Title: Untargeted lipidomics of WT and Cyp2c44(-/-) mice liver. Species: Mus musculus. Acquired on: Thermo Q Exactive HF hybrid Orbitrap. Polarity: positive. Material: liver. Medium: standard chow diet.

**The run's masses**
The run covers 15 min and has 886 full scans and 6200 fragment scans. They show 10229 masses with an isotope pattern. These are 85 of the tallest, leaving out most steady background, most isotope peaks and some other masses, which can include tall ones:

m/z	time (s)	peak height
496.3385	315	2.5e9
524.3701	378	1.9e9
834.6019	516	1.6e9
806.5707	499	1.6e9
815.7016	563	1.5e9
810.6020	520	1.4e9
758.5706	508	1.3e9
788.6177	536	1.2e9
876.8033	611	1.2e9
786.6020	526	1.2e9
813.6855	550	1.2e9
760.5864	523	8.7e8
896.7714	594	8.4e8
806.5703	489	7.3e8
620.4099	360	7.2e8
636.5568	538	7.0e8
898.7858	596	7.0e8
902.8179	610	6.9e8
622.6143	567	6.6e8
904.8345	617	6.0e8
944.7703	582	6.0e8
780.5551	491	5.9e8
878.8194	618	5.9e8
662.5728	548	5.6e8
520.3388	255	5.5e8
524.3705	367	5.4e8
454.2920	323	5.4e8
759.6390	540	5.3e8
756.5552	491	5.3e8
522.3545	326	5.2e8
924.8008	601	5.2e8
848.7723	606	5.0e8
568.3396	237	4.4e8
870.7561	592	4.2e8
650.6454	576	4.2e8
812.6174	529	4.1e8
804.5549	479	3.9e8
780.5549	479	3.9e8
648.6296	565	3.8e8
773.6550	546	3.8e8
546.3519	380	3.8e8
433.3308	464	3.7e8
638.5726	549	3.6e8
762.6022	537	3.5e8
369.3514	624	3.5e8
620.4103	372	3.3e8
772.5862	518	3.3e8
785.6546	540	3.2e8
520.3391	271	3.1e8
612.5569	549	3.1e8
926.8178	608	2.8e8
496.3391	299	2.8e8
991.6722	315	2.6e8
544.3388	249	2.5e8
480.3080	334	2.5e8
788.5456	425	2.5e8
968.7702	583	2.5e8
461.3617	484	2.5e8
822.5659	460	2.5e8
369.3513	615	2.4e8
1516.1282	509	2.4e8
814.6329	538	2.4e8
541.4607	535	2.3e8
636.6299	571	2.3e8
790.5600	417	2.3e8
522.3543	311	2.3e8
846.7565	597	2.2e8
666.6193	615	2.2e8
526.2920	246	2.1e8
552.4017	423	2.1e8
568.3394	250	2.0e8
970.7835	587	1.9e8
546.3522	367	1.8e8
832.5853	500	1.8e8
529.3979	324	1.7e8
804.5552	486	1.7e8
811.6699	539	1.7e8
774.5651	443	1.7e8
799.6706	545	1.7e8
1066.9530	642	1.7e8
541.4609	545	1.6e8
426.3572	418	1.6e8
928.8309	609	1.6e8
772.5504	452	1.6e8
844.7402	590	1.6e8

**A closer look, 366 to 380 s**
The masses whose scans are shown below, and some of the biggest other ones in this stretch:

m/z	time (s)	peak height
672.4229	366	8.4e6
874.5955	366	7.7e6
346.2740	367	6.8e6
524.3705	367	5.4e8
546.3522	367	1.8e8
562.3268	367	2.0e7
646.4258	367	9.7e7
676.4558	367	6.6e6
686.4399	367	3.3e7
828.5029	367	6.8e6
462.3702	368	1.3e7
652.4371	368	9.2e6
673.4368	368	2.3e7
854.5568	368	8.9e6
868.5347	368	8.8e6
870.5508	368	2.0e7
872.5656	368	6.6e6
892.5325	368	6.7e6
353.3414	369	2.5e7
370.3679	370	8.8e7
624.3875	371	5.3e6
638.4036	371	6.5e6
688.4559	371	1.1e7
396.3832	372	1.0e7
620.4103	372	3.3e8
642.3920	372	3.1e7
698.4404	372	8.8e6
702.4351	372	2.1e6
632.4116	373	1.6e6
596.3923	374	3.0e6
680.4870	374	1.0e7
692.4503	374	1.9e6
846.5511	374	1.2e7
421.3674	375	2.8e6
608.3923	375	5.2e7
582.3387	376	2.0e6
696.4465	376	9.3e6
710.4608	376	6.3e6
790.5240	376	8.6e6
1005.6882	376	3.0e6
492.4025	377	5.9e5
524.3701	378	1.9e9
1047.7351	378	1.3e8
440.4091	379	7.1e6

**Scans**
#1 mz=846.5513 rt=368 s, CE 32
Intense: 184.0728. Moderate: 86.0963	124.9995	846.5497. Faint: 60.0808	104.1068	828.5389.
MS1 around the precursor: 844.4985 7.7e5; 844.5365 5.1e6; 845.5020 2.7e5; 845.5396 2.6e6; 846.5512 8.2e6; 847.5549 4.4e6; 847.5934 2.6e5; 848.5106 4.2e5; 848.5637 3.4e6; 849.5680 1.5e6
Tentatively the lipid PC 36:4;O4 (C44H80NO12P, [M+H]+).
Peak assignments: 846.5497: C44H81NO12P+ precursor | 828.5389: C44H79NO11P+ (loss of H2O) | 184.0728: C5H15NO4P+ | 124.9995: C2H6O4P+ | 86.0963: C5H12N+ | 60.0808: C3H10N+

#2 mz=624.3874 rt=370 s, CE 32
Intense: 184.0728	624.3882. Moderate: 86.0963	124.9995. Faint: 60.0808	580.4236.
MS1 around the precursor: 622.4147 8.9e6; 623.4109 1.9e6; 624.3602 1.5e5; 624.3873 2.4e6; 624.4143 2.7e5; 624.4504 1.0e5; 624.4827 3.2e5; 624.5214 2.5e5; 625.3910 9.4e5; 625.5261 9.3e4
Tentatively the lipid PC 22:1;O2 (C30H58NO10P, [M+H]+).
Peak assignments: 624.3882: C30H59NO10P+ precursor | 184.0728: C5H15NO4P+ | 124.9995: C2H6O4P+ | 86.0963: C5H12N+ | 60.0808: C3H10N+

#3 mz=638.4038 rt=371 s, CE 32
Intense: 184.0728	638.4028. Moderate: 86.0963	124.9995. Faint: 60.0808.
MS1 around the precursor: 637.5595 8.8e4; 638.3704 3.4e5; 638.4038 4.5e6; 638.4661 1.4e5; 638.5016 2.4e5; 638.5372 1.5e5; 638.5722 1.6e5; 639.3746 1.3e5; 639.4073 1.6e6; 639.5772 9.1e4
Tentatively the lipid PC 23:1;O2 (C31H60NO10P, [M+H]+).
Peak assignments: 638.4028: C31H61NO10P+ precursor | 184.0728: C5H15NO4P+ | 124.9995: C2H6O4P+ | 86.0963: C5H12N+ | 60.0808: C3H10N+

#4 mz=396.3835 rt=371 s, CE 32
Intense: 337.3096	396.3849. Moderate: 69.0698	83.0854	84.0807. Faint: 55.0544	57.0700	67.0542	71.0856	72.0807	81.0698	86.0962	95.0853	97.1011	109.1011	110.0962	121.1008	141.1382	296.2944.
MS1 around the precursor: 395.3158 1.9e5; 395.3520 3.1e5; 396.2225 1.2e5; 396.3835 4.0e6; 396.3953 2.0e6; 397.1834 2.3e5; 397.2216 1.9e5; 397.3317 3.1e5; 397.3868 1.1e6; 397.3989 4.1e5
Ion C25H50NO2+, likely [M]+ of C25H50NO2; structure open.
Peak assignments: 396.3849: C25H50NO2+ precursor | 337.3096: C22H41O2+ (loss of C3H9N) | 296.2944: C19H38NO+ (loss of C6H12O) | 110.0962: C7H12N+ | 109.1011: C8H13+ | 97.1011: C7H13+ | 95.0853: C7H11+ | 86.0962: C5H12N+ | 84.0807: C5H10N+ | 83.0854: C6H11+ | 81.0698: C6H9+ | 72.0807: C4H10N+ | 71.0856: C5H11+ | 69.0698: C5H9+ | 67.0542: C5H7+ | 57.0700: C4H9+ | 55.0544: C4H7+

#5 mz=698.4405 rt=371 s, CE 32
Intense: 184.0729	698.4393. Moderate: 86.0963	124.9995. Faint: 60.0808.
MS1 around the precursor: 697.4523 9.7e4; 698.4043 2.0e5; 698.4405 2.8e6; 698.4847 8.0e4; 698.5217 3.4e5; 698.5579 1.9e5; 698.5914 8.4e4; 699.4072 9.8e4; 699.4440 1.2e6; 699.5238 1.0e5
Tentative composition C35H66NNaO9P+. This ion alone may not settle the call.
Peak assignments: 698.4393: C35H66NNaO9P+ precursor | 86.0963: C5H12N+ | 60.0808: C3H10N+

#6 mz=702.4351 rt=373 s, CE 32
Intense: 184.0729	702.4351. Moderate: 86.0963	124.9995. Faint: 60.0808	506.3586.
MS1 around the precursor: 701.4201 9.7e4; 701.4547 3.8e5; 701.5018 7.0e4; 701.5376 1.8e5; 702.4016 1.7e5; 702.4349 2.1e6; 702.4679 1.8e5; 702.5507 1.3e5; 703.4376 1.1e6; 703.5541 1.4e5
Probably PC 28:4;O2, C36H64NO10P, as [M+H]+.
Peak assignments: 702.4351: C36H65NO10P+ precursor | 184.0729: C5H15NO4P+ | 124.9995: C2H6O4P+ | 86.0963: C5H12N+ | 60.0808: C3H10N+

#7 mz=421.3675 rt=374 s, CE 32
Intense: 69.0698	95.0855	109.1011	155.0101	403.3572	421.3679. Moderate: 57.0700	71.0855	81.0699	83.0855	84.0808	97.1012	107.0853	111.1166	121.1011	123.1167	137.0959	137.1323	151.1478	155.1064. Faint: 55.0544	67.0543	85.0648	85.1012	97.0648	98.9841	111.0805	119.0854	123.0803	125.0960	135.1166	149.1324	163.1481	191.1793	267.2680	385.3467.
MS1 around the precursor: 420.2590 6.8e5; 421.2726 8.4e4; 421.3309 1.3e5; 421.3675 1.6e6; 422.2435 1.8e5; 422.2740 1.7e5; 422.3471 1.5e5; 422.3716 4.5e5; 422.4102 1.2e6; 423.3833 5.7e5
Losses from the precursor: H2O to 403.3572. By mass alone: 163.1481 C12H19+, 151.1478 C11H19+, 149.1324 C11H17+, 137.1323 C10H17+, 135.1166 C10H15+, 119.0854 C9H11+, 111.1166 C8H15+, 109.1011 C8H13+, 107.0853 C8H11+, 97.1012 C7H13+, 95.0855 C7H11+, 85.1012 C6H13+, 84.0808 C5H10N+, 83.0855 C6H11+, 81.0699 C6H9+, 71.0855 C5H11+, 69.0698 C5H9+, 67.0543 C5H7+, 57.0700 C4H9+, 55.0544 C4H7+. Often a marker: 84.0808 (lysine or pipecolate immonium); isomers are possible. No confident formula. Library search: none.

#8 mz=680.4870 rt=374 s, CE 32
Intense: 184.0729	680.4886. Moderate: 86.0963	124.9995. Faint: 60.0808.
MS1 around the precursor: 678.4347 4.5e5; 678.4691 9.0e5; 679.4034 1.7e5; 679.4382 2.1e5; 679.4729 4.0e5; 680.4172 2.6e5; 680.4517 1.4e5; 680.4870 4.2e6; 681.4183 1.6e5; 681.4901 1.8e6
Tentative composition C35H71NO9P+. Likely class: Glycerophospholipids.
Peak assignments: 680.4886: C35H71NO9P+ precursor | 184.0729: C5H15NO4P+ | 124.9995: C2H6O4P+ | 86.0963: C5H12N+

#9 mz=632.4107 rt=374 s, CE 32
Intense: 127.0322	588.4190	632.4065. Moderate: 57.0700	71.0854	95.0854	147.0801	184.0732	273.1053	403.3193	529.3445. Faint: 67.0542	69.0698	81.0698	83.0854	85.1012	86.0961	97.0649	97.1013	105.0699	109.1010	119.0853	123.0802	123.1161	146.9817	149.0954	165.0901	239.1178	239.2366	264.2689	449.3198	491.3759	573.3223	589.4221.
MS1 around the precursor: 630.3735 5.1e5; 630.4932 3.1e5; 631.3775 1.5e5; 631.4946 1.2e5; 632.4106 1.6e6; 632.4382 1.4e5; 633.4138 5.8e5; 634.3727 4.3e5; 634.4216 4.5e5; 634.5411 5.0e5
Losses from the precursor: CO2 to 588.4190. By mass alone: 119.0853 C9H11+, 109.1010 C8H13+, 105.0699 C8H9+, 95.0854 C7H11+, 86.0961 C5H12N+, 85.1012 C6H13+, 83.0854 C6H11+, 81.0698 C6H9+, 71.0854 C5H11+, 69.0698 C5H9+, 67.0542 C5H7+, 57.0700 C4H9+. No confident formula. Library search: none.

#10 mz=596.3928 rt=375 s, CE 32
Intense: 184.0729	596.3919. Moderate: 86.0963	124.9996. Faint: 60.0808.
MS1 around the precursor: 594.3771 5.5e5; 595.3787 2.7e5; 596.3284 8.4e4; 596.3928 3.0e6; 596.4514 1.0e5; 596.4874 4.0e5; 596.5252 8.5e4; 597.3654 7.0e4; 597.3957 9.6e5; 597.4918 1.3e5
Ion formula C29H59NO9P+; adduct and structure open. Likely class: Glycerophospholipids. This scan alone may not settle the call.
Peak assignments: 596.3919: C29H59NO9P+ precursor | 184.0729: C5H15NO4P+ | 124.9996: C2H6O4P+ | 86.0963: C5H12N+ | 60.0808: C3H10N+

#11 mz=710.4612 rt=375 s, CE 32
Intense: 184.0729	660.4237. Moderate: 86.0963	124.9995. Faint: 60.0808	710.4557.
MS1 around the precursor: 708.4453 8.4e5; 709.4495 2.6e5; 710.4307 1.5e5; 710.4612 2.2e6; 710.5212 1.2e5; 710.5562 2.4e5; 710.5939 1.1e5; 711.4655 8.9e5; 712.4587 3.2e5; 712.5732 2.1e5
Tentative composition C35H69NO11P+. This ion alone may not settle the call.
Peak assignments: 710.4557: C35H69NO11P+ precursor | 660.4237: C34H63NO9P+ | 184.0729: C5H15NO4P+ | 124.9995: C2H6O4P+ | 86.0963: C5H12N+ | 60.0808: C3H10N+

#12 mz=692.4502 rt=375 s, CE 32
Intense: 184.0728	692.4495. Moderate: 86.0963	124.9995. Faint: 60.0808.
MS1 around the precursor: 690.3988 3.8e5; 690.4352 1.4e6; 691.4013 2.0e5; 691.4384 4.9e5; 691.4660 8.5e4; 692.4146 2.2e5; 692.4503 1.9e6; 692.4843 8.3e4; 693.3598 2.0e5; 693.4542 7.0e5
Tentative composition C35H67NO10P+.
Peak assignments: 692.4495: C35H67NO10P+ precursor | 184.0728: C5H15NO4P+ | 124.9995: C2H6O4P+ | 86.0963: C5H12N+ | 60.0808: C3H10N+

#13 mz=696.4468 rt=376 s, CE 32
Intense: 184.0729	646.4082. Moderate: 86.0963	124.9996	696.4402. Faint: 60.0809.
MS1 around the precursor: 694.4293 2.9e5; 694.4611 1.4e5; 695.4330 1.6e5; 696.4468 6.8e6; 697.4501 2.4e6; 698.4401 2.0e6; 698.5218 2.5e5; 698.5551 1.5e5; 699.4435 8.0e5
By mass alone: 86.0963 C5H12N+. Formula candidates: C34H67NO11P+ 0.27. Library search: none.

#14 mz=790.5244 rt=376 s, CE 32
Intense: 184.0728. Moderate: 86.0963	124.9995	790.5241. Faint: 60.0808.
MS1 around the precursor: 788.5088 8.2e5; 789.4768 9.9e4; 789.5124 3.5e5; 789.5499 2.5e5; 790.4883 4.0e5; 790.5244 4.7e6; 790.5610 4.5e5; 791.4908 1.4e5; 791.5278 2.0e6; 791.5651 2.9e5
Tentative composition C41H77NO11P+. Likely class: Glycerophospholipids. This ion alone may not settle the call.
Peak assignments: 790.5241: C41H77NO11P+ precursor | 184.0728: C5H15NO4P+ | 124.9995: C2H6O4P+ | 86.0963: C5H12N+ | 60.0808: C3H10N+

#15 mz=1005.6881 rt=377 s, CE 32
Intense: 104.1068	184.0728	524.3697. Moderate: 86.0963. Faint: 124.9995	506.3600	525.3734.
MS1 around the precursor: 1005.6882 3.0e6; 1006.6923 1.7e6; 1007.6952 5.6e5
By mass alone: 104.1068 C5H14NO+, 86.0963 C5H12N+. Often a marker: 104.1068 (choline); isomers are possible. No confident formula. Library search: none.

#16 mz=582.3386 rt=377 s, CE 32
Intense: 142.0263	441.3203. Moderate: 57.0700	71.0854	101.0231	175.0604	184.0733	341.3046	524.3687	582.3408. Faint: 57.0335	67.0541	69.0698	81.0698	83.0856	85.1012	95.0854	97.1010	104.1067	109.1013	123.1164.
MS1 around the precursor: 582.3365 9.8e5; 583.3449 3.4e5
Ion formula C27H53NO10P+; adduct and structure open. Likely class: Glycerophospholipids.
Peak assignments: 582.3408: C27H53NO10P+ precursor | 441.3203: C25H45O6+ (loss of C2H8NO4P) | 341.3046: C21H41O3+ | 184.0733: C5H15NO4P+ | 175.0604: C7H11O5+ | 142.0263: C2H9NO4P+ | 109.1013: C8H13+ | 104.1067: C5H14NO+ | 101.0231: C4H5O3+ | 97.1010: C7H13+ | 95.0854: C7H11+ | 85.1012: C6H13+ | 83.0856: C6H11+ | 81.0698: C6H9+ | 71.0854: C5H11+ | 69.0698: C5H9+ | 57.0700: C4H9+

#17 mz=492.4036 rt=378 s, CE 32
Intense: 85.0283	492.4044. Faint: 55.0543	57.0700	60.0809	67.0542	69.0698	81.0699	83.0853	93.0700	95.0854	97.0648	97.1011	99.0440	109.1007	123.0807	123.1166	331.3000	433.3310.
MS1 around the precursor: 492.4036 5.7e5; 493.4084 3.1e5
Fragments are those of a acylcarnitine. Mass fits CAR 23:3, C30H53NO4, as [M+H]+.
Peak assignments: 492.4044: C30H54NO4+ precursor | 433.3310: C27H45O4+ (loss of C3H9N) | 331.3000: C23H39O+ (loss of C7H15NO3) | 109.1007: C8H13+ | 99.0440: C5H7O2+ | 97.1011: C7H13+ | 95.0854: C7H11+ | 85.0283: C4H5O2+ | 83.0853: C6H11+ | 81.0699: C6H9+ | 69.0698: C5H9+ | 67.0542: C5H7+ | 60.0809: C3H10N+ | 55.0543: C4H7+

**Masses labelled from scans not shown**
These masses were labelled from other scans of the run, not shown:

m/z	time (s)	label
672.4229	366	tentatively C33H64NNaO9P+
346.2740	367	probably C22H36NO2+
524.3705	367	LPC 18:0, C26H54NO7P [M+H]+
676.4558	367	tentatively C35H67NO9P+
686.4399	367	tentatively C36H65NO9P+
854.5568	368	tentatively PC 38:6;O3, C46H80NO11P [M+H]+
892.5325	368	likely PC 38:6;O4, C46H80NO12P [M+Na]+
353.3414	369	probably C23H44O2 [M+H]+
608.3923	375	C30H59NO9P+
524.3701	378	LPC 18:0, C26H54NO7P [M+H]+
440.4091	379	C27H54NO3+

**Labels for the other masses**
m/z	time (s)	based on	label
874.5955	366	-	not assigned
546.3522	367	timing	probably [M+Na]+ of the molecule that gives 524.3705 (LPC 18:0)
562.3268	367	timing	probably [M+K]+ of the molecule that gives 524.3705 (LPC 18:0)
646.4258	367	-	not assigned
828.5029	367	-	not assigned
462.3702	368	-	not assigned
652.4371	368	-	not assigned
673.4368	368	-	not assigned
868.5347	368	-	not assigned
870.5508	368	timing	probably [M+H]+ of the molecule that gives 892.5325 (likely PC 38:6;O4)
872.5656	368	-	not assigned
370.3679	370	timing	probably [M+NH4]+ of the molecule that gives 353.3414 (C23H44O2)
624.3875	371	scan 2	tentatively PC 22:1;O2, C30H58NO10P [M+H]+
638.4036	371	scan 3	tentatively PC 23:1;O2, C31H60NO10P [M+H]+
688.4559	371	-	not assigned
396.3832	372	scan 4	probably C25H50NO2 [M]+
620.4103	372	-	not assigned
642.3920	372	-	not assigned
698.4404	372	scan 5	tentatively C35H66NNaO9P+
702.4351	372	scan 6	likely PC 28:4;O2, C36H64NO10P [M+H]+
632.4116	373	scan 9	not assigned
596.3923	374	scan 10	probably C29H59NO9P+
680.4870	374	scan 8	tentatively C35H71NO9P+
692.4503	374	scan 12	tentatively C35H67NO10P+
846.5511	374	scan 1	tentatively PC 36:4;O4, C44H80NO12P [M+H]+
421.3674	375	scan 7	not assigned
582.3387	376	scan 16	C27H53NO10P+
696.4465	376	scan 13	not assigned
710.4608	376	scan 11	tentatively C35H69NO11P+
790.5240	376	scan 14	tentatively C41H77NO11P+
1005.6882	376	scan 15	not assigned
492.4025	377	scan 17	CAR 23:3, C30H53NO4 [M+H]+
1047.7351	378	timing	probably [2M+H]+ of the molecule that gives 524.3701 (LPC 18:0)

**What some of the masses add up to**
- At 367 s, 3 masses probably come from one molecule, LPC 18:0 (C26H54NO7P): 524.3705 [M+H]+, 546.3522 [M+Na]+ and 562.3268 [M+K]+.
- At 368 s, 2 masses probably come from one molecule, likely PC 38:6;O4 (C46H80NO12P): 892.5325 [M+Na]+ and 870.5508 [M+H]+.
- At 369 s, 2 masses probably come from one molecule, C23H44O2: 353.3414 [M+H]+ and 370.3679 [M+NH4]+.
- At 378 s, 2 masses probably come from one molecule, LPC 18:0 (C26H54NO7P): 524.3701 [M+H]+ and 1047.7351 [2M+H]+.